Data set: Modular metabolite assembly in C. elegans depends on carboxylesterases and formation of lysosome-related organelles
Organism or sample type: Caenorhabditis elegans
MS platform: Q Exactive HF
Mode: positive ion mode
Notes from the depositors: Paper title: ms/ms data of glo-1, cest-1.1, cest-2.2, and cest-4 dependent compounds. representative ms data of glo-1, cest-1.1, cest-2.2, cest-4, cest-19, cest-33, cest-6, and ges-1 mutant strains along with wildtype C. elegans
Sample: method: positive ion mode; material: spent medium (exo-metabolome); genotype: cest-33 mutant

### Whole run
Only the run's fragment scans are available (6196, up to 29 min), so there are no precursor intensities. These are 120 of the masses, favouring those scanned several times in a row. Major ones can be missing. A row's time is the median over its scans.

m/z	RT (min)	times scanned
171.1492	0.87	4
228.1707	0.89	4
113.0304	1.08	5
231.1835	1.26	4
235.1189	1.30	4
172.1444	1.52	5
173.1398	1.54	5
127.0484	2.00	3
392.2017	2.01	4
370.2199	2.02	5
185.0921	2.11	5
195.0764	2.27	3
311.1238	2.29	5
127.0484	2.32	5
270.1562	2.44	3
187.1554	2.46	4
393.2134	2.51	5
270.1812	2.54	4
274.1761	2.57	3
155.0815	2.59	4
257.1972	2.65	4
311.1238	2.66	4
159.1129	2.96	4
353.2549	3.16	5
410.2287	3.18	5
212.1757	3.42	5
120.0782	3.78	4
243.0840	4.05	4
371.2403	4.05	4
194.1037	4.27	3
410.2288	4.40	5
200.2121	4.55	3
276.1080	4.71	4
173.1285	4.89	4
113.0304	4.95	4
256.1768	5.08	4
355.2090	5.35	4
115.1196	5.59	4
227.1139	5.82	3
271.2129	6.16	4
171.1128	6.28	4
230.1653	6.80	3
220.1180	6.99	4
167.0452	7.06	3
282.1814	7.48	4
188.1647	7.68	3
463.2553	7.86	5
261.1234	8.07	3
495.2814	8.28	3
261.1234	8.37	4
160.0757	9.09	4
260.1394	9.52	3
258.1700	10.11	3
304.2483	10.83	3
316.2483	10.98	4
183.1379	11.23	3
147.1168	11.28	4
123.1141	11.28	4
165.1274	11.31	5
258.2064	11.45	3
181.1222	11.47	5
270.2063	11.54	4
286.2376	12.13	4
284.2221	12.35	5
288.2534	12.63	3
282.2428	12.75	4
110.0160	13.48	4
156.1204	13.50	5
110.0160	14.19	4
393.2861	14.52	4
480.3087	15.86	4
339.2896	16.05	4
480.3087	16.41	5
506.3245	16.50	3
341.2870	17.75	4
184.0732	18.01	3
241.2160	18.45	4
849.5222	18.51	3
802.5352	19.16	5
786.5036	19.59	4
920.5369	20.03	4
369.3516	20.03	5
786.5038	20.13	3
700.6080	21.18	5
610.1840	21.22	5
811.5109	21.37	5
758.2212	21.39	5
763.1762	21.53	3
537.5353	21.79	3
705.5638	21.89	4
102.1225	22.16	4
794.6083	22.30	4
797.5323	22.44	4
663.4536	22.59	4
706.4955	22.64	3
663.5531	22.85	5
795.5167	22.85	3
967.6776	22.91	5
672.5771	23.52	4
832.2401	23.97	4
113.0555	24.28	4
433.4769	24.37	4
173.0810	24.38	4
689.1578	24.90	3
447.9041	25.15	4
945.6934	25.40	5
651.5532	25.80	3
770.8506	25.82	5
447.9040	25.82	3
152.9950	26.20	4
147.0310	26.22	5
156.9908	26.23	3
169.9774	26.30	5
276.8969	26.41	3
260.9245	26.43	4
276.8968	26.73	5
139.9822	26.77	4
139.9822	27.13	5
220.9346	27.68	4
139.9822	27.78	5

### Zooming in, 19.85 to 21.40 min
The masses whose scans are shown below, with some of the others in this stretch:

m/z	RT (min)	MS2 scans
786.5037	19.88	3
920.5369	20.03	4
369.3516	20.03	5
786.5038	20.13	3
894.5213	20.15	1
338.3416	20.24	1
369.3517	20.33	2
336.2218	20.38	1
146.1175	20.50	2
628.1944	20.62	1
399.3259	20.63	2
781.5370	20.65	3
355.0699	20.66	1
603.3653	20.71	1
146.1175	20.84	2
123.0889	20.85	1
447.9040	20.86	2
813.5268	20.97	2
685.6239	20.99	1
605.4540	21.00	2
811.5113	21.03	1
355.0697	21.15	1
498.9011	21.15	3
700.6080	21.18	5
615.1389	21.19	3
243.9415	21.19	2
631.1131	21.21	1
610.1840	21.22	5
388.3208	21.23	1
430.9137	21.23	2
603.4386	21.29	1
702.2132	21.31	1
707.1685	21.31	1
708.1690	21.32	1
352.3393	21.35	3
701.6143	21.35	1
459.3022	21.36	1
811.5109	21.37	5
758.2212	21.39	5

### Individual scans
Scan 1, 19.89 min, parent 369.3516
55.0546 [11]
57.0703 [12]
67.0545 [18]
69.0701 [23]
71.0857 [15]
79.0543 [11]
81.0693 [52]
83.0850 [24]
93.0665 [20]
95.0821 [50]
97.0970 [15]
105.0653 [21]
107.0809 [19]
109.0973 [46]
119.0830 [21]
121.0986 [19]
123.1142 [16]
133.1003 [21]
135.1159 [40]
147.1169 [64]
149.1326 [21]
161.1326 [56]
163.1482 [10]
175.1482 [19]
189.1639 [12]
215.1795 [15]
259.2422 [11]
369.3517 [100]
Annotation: The ion is C27H45+. Likely class: Steroids and steroid derivatives.
Possible structures (probability):
  Cholestan-3-One, CC(C)CCCC(C)C1CCC2C3CCC4CC(=O)CCC4(C)C3CCC12C as [M+H-H2O]+ (0.18)
  5-beta-cholestan-3-beta,6-beta-diol, CC(C)CCCC(C)C1CCC2C3CC(O)C4CC(O)CCC4(C)C3CCC12C as [M+H-2H2O]+ (0.07)
  5beta-cholestane-3alpha,7alpha-diol, CC(C)CCCC(C)C1CCC2C3C(O)CC4CC(O)CCC4(C)C3CCC12C as [M+H-2H2O]+ (0.06)
  5alpha-Hydroxycholesterol, CC(C)CCCC(C)C1CCC2C3CCC4(O)CC(O)CCC4(C)C3CCC12C as [M+H-2H2O]+ (0.06)
  CC(C)CCCC(C)C1CCC2C3CCC4CC(O)CC(O)C4(C)C3CCC12C as [M+H-2H2O]+ (0.05)
  none of these (0.58)
Assigned peaks:
  55.0546 C4H7+
  57.0703 C4H9+
  67.0545 C5H7+
  69.0701 C5H9+
  71.0857 C5H11+
  79.0543 C6H7+
  81.0693 C6H9+
  83.0850 C6H11+
  133.1003 C10H13+
  135.1159 C10H15+
  147.1169 C11H15+
  149.1326 C11H17+
  161.1326 C12H17+
  163.1482 C12H19+
  175.1482 C13H19+ (loss of C14H26)
  189.1639 C14H21+ (loss of C13H24)
  215.1795 C16H23+ (loss of C11H22)
  369.3517 C27H45+ precursor

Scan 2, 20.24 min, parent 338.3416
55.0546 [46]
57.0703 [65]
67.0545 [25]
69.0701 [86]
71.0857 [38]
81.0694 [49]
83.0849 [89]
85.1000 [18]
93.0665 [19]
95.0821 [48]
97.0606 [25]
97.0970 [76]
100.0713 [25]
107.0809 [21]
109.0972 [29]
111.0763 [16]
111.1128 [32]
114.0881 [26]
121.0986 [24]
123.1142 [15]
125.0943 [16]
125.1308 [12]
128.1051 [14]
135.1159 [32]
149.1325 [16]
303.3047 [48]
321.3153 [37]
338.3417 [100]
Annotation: Likely formula C22H43NO ([M+H]+, ion C22H44NO+). Likely class: Fatty Acyls.
Assigned peaks:
  55.0546 C4H7+
  57.0703 C4H9+
  67.0545 C5H7+
  69.0701 C5H9+
  71.0857 C5H11+
  81.0694 C6H9+
  83.0849 C6H11+
  85.1000 C6H13+
  135.1159 C10H15+
  149.1325 C11H17+
  338.3417 C22H44NO+ precursor

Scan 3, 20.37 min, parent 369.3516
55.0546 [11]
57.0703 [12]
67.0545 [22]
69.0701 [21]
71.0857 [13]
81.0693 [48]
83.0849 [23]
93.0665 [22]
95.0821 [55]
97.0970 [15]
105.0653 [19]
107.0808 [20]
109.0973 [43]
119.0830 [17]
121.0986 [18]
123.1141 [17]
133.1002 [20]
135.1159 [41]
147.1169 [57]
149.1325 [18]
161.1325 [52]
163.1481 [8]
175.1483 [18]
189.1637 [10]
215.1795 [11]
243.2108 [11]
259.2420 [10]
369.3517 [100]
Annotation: The ion is C27H45+. Likely class: Steroids and steroid derivatives.
Possible structures (probability):
  Cholestan-3-One, CC(C)CCCC(C)C1CCC2C3CCC4CC(=O)CCC4(C)C3CCC12C as [M+H-H2O]+ (0.18)
  5-beta-cholestan-3-beta,6-beta-diol, CC(C)CCCC(C)C1CCC2C3CC(O)C4CC(O)CCC4(C)C3CCC12C as [M+H-2H2O]+ (0.07)
  5beta-cholestane-3alpha,7alpha-diol, CC(C)CCCC(C)C1CCC2C3C(O)CC4CC(O)CCC4(C)C3CCC12C as [M+H-2H2O]+ (0.06)
  5alpha-Hydroxycholesterol, CC(C)CCCC(C)C1CCC2C3CCC4(O)CC(O)CCC4(C)C3CCC12C as [M+H-2H2O]+ (0.06)
  CC(C)CCCC(C)C1CCC2C3CCC4CC(O)CC(O)C4(C)C3CCC12C as [M+H-2H2O]+ (0.05)
  none of these (0.58)
Assigned peaks:
  55.0546 C4H7+
  57.0703 C4H9+
  67.0545 C5H7+
  69.0701 C5H9+
  71.0857 C5H11+
  81.0693 C6H9+
  83.0849 C6H11+
  133.1002 C10H13+
  135.1159 C10H15+
  147.1169 C11H15+
  149.1325 C11H17+
  161.1325 C12H17+
  163.1481 C12H19+
  175.1483 C13H19+ (loss of C14H26)
  189.1637 C14H21+ (loss of C13H24)
  215.1795 C16H23+ (loss of C11H22)
  259.2420 C19H31+ (loss of C8H14)
  369.3517 C27H45+ precursor

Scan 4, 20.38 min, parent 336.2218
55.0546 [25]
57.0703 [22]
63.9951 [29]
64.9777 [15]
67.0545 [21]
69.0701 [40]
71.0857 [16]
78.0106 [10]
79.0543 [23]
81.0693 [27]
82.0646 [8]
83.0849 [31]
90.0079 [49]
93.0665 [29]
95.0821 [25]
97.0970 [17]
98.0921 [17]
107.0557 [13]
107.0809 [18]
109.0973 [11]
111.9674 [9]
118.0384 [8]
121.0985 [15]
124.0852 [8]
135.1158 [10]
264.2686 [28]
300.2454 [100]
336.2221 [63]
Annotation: Small ions: 107.0809 C3H11N2O2+, 83.0849 C6H11+, 82.0646 C5H8N+, 81.0693 C6H9+, 79.0543 C6H7+, 71.0857 C5H11+, 69.0701 C5H9+, 67.0545 C5H7+. No confident formula. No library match.

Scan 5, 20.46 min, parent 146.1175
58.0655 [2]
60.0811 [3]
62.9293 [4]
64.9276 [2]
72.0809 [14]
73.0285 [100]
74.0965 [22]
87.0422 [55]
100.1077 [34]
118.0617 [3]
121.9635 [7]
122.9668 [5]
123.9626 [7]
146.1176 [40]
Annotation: The ion is C7H16NO2+.
Assigned peaks:
  72.0809 C4H10N+ (loss of C3H6O2)
  73.0285 C3H5O2+ (loss of C4H11N)
  74.0965 C4H12N+ (loss of C3H4O2)
  146.1176 C7H16NO2+ precursor

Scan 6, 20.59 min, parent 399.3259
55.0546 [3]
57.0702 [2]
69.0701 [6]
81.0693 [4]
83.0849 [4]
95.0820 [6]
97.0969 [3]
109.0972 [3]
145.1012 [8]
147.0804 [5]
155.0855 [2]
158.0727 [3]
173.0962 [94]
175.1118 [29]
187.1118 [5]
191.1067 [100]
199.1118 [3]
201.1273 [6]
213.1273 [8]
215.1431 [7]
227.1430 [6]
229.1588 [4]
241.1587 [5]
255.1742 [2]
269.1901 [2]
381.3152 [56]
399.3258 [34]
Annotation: Likely formula C27H42O2 ([M+H]+, ion C27H43O2+). Likely class: Steroids and steroid derivatives.
Possible structures for C27H42O2 [M+H]+ (probability):
  CC(C)CCCC(C)C1CCC2C3=C(CCC21C)C1(C)CCC(O)CC1=CC3=O (0.44)
  CC1=C(C=CC2=CCCC3(C)C2CCC3C(C)CCCC(C)C)CC(O)CC1=O (0.06)
  none of these (0.50)
Assigned peaks:
  69.0701 C5H9+
  83.0849 C6H11+
  145.1012 C11H13+
  147.0804 C10H11O+
  173.0962 C12H13O+
  175.1118 C12H15O+
  187.1118 C13H15O+
  191.1067 C12H15O2+
  201.1273 C14H17O+ (loss of C13H26O)
  213.1273 C15H17O+ (loss of C12H26O)
  215.1431 C15H19O+ (loss of C12H24O)
  227.1430 C16H19O+ (loss of C11H24O)
  241.1587 C17H21O+ (loss of C10H22O)
  399.3258 C27H43O2+ precursor

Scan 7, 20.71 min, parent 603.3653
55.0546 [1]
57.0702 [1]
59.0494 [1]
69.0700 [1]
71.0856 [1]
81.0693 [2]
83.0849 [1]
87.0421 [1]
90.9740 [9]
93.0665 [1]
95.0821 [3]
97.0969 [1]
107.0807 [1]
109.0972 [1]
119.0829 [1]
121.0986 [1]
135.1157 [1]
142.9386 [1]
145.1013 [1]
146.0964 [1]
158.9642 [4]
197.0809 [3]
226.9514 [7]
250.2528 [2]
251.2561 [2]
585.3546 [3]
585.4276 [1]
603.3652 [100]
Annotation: Small ions: 146.0964 C10H12N+, 107.0807 C3H11N2O2+, 83.0849 C6H11+, 81.0693 C6H9+, 71.0856 C5H11+, 69.0700 C5H9+. No confident formula. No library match.

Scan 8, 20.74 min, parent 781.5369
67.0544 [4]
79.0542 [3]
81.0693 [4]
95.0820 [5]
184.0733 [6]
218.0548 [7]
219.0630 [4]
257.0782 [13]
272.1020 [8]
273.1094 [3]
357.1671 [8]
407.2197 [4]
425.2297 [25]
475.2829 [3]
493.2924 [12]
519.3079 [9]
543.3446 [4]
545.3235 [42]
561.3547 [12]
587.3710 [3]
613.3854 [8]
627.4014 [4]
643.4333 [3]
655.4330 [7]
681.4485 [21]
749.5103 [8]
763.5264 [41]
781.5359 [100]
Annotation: Small ions: 81.0693 C6H9+, 79.0542 C6H7+, 67.0544 C5H7+. No confident formula. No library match.

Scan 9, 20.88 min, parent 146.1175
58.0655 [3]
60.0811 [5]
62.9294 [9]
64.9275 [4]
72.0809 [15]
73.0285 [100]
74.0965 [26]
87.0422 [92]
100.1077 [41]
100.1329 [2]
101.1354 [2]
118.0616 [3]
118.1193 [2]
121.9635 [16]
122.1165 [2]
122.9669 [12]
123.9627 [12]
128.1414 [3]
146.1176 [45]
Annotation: The ion is C7H16NO2+.

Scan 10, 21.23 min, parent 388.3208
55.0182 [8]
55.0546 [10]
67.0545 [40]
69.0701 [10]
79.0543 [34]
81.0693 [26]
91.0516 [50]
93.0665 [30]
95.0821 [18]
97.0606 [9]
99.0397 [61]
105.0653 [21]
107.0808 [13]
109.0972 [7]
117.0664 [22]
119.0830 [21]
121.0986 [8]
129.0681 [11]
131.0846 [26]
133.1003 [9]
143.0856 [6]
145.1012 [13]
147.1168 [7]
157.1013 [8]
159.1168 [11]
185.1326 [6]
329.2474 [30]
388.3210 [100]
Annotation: The ion is C25H42NO2+.

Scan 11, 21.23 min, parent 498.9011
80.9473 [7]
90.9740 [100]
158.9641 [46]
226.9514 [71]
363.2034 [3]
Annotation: Reads as salt cluster ion.

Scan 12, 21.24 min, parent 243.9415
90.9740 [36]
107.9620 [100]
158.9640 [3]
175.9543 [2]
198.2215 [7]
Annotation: Reads as inorganic or metal-containing ion.

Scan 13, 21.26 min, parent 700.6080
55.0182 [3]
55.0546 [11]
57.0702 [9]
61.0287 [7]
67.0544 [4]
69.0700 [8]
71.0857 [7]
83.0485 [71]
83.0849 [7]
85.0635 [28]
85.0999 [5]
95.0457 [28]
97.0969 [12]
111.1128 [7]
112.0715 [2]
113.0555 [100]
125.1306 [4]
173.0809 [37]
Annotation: Likely formula C41H78O7 ([M+NH4]+, ion C41H82NO7+).
Assigned peaks:
  55.0546 C4H7+
  57.0702 C4H9+
  61.0287 C2H5O2+
  69.0700 C5H9+
  71.0857 C5H11+
  83.0485 C5H7O+
  83.0849 C6H11+
  85.0635 C5H9O+
  85.0999 C6H13+
  173.0809 C8H13O4+

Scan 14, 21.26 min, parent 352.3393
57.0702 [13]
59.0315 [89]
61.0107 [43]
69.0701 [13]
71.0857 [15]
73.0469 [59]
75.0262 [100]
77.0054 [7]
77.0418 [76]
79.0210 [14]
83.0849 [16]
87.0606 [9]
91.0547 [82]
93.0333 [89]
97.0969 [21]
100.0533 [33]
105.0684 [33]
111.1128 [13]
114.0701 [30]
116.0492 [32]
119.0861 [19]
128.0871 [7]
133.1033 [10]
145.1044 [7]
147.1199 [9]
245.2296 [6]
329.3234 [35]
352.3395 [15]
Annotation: Small ions: 116.0492 C8H6N+, 93.0333 C6H5O+, 83.0849 C6H11+, 71.0857 C5H11+, 69.0701 C5H9+. No confident formula. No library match.

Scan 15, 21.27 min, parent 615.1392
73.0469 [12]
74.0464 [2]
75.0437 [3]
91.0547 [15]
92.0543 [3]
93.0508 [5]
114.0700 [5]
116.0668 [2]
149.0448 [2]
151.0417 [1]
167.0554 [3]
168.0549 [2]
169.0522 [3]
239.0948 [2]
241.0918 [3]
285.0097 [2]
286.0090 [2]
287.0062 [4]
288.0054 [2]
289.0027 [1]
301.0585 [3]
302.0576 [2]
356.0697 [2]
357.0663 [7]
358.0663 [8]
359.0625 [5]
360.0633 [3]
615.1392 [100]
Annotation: Small ions: 168.0549 C10H6N3+, 167.0554 C6H7N4O2+, 149.0448 C6H5N4O+, 75.0437 C3H7O2+. No confident formula. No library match.

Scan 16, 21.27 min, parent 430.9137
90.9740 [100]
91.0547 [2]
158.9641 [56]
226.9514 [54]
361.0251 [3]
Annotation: Reads as salt cluster ion.

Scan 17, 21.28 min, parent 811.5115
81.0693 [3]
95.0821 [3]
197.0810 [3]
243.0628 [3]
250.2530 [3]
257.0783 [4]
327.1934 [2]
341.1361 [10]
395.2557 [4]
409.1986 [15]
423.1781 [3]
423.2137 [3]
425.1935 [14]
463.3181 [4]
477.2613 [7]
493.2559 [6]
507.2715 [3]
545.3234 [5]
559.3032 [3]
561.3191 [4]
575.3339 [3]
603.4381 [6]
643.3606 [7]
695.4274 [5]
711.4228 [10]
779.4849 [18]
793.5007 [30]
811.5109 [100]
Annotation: Small ions: 81.0693 C6H9+. No confident formula. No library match.

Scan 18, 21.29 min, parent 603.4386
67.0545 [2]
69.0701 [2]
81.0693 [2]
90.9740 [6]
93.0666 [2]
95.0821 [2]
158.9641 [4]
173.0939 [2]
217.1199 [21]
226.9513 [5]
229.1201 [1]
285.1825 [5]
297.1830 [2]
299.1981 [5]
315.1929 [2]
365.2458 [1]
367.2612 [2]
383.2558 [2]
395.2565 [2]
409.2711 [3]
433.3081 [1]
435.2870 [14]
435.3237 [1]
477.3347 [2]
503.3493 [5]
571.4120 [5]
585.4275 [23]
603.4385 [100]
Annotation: Small ions: 81.0693 C6H9+, 69.0701 C5H9+, 67.0545 C5H7+. No confident formula. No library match.

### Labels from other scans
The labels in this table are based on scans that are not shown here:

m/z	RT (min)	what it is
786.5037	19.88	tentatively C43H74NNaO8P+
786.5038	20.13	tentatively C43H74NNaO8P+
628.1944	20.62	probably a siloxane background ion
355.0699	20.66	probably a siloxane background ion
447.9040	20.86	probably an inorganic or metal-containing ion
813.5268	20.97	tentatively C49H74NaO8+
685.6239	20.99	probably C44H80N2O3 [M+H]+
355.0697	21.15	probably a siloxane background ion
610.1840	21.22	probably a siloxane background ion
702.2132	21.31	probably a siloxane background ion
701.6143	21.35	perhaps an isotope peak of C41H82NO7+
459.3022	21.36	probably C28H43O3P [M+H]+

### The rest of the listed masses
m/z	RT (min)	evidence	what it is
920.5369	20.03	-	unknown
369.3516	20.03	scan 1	C27H45+
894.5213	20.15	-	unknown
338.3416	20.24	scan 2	probably C22H43NO [M+H]+
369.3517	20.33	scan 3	C27H45+
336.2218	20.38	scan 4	unknown
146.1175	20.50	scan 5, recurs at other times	C7H16NO2+ (perhaps background, or a peak's tail)
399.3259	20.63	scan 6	probably C27H42O2 [M+H]+
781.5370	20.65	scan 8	unknown
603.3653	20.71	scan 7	unknown
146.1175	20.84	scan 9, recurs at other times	probably C7H16NO2+ (perhaps background, or a peak's tail)
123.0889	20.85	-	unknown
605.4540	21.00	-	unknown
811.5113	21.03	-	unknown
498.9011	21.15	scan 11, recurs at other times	probably a salt cluster ion (perhaps background, or a peak's tail)
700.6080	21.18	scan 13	probably C41H78O7 [M+NH4]+
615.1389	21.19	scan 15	unknown
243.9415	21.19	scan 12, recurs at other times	probably an inorganic or metal-containing ion (perhaps background, or a peak's tail)
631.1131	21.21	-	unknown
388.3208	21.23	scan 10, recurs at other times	probably C25H42NO2+ (perhaps background, or a peak's tail)
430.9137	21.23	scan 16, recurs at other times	probably a salt cluster ion (perhaps background, or a peak's tail)
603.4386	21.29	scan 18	unknown
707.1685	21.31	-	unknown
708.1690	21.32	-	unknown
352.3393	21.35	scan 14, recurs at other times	unknown (perhaps background, or a peak's tail)
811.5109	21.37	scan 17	unknown
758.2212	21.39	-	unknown